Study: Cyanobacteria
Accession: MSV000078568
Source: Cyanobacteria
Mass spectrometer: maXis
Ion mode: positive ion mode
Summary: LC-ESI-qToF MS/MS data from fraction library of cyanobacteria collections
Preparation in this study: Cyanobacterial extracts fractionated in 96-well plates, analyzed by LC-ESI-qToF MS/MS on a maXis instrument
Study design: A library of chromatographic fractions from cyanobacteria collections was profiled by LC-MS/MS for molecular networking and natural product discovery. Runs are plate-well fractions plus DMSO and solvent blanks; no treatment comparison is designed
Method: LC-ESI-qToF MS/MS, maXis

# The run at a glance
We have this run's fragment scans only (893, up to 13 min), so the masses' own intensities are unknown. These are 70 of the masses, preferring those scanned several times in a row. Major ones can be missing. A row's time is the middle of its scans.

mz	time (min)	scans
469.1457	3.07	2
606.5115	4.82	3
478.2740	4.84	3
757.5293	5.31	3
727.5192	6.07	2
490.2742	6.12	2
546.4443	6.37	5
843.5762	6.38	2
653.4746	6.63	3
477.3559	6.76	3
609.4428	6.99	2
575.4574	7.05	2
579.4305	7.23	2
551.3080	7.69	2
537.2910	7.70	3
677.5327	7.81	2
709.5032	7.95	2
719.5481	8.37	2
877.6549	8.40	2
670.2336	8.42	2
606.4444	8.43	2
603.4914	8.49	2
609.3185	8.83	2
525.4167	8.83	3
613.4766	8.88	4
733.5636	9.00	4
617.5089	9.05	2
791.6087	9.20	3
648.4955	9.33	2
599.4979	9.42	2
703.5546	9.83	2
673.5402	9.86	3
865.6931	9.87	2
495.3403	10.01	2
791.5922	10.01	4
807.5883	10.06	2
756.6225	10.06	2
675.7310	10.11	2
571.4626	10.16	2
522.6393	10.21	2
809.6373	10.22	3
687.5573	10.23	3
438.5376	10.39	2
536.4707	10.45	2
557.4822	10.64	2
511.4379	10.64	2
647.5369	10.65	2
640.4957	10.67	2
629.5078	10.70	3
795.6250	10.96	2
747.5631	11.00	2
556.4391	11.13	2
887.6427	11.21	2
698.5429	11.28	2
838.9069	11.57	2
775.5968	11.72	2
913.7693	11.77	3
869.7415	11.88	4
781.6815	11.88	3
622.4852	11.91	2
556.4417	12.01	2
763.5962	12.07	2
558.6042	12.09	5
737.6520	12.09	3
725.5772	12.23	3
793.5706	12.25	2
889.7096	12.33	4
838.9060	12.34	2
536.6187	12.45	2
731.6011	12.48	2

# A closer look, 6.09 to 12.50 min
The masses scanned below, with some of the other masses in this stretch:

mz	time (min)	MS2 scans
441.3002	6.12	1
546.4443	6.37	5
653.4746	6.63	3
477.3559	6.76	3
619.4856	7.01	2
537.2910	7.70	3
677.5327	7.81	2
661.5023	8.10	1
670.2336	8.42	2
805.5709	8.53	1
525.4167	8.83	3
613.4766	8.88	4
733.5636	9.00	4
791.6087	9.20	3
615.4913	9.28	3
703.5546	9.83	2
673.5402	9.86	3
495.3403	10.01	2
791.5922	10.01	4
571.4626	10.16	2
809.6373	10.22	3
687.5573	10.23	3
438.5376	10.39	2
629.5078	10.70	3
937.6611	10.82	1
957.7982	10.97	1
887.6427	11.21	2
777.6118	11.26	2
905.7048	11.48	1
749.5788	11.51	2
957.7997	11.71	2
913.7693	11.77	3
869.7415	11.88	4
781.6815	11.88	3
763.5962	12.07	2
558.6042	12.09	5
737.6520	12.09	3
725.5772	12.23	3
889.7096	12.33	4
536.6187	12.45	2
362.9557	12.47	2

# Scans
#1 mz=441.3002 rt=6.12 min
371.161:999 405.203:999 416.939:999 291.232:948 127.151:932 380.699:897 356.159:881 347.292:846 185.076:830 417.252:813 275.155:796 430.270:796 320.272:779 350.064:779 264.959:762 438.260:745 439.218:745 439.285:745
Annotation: Best ion formula, uncertain: C28H41O4+. This ion alone may not settle the call.

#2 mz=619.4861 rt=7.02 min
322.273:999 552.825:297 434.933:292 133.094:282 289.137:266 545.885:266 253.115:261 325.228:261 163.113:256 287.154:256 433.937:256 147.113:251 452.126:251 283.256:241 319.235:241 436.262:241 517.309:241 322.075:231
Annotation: Best ion formula, uncertain: C36H68NaO6+. A better scan would help confirm this.

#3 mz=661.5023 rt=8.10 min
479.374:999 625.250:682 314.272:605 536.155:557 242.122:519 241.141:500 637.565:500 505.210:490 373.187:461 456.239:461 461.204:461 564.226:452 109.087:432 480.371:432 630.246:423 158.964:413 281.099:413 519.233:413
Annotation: Best ion formula, uncertain: C38H70NaO7+. This ion alone may not settle the call.

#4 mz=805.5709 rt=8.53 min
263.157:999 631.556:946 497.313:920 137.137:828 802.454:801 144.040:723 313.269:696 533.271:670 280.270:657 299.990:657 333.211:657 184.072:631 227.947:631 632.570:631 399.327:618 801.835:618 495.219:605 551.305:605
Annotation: A weak lead: PS 36:2, C42H78NO10P, [M+NH4]+. Estimated probability 0.56.
Fragment ions:
  144.040 C2H11NO4P+
  184.072 C5H15NO4P+
  399.327 C27H43O2+
  551.305 C25H48N2O9P+

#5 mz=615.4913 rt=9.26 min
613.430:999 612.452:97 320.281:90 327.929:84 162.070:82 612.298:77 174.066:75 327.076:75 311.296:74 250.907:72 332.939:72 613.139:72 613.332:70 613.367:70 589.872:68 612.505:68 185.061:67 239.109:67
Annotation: Best ion formula, uncertain: C37H68NaO5+. This ion alone may not settle the call.

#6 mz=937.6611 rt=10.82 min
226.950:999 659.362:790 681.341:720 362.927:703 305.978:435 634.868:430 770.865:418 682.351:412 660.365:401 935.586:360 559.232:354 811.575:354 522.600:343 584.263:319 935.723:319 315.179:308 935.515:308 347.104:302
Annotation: Best ion formula, uncertain: C52H94N2O10P+.

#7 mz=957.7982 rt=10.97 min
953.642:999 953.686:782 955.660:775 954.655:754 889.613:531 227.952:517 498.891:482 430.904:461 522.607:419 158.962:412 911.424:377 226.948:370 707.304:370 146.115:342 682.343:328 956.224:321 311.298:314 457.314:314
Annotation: Best ion formula, uncertain: C63H105O6+. This ion alone may not settle the call.

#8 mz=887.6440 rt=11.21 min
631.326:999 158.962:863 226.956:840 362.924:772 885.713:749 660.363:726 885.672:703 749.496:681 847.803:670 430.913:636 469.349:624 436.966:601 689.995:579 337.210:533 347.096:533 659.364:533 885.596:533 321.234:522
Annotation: Best ion formula, uncertain: C54H88NaO8+. A better scan would help confirm this.

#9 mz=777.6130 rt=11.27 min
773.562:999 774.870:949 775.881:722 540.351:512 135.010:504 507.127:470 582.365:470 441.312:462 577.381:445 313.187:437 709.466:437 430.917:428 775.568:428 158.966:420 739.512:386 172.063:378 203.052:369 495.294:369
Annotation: Best ion formula, uncertain: C42H86N2O8P+.

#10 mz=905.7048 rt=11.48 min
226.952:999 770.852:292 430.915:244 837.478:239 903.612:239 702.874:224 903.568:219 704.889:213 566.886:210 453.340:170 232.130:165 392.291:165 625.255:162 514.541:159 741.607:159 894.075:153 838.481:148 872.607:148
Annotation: Best ion formula, uncertain: C56H98KO6+. This ion alone may not settle the call.

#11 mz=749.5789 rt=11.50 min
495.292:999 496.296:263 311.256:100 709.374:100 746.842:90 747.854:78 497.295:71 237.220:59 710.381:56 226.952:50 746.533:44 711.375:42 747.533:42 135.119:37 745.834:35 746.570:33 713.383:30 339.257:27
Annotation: A weak lead: PE 35:1, C40H78NO8P, [M+NH4]+. Estimated probability 0.62.
Fragment ions:
  237.220 C16H29O+
  311.256 C19H35O3+

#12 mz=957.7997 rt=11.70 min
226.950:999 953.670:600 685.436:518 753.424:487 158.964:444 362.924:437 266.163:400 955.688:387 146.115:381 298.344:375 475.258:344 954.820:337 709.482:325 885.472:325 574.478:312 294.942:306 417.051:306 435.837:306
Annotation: Best ion formula, uncertain: C63H105O6+. This ion alone may not settle the call.

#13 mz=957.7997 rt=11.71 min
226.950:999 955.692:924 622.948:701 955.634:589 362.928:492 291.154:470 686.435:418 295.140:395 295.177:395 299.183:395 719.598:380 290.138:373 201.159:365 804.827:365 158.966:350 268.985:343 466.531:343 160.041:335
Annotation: Best ion formula, uncertain: C63H105O6+. This ion alone may not settle the call. Much of the strong signal is not assigned to this ion.

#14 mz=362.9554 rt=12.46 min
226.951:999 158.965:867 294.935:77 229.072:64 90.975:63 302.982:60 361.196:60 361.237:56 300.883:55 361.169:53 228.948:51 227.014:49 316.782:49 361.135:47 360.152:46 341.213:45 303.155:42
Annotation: Likely inorganic or metal-containing ion. Estimated probability 0.80.

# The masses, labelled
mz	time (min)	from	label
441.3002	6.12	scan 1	tentatively C28H41O4+
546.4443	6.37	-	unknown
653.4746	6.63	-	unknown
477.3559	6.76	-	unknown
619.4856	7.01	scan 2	tentatively C36H68NaO6+
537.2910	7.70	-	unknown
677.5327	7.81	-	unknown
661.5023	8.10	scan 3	tentatively C38H70NaO7+
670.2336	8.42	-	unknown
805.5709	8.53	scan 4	tentatively PS 36:2, C42H78NO10P [M+NH4]+
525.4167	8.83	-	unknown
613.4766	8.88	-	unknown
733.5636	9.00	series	likely an ethoxylated polymer, in a series 44.026 Da apart in neutral mass
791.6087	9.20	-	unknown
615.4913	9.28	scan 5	tentatively C37H68NaO5+
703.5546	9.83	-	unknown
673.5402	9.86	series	likely an ethoxylated polymer, in a series 44.026 Da apart in neutral mass
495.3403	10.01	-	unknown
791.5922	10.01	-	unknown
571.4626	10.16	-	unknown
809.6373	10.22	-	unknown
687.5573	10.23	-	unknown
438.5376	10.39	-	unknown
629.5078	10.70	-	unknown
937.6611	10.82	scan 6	tentatively C52H94N2O10P+
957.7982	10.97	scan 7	tentatively C63H105O6+
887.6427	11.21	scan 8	tentatively C54H88NaO8+
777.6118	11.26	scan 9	tentatively C42H86N2O8P+
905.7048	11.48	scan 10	tentatively C56H98KO6+
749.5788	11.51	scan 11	tentatively PE 35:1, C40H78NO8P [M+NH4]+
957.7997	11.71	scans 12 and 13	tentatively C63H105O6+
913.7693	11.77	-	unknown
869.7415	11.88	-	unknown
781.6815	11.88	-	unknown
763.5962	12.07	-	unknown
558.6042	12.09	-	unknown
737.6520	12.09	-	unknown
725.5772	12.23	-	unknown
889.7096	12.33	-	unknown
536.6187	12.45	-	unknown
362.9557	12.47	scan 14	probably an inorganic or metal-containing ion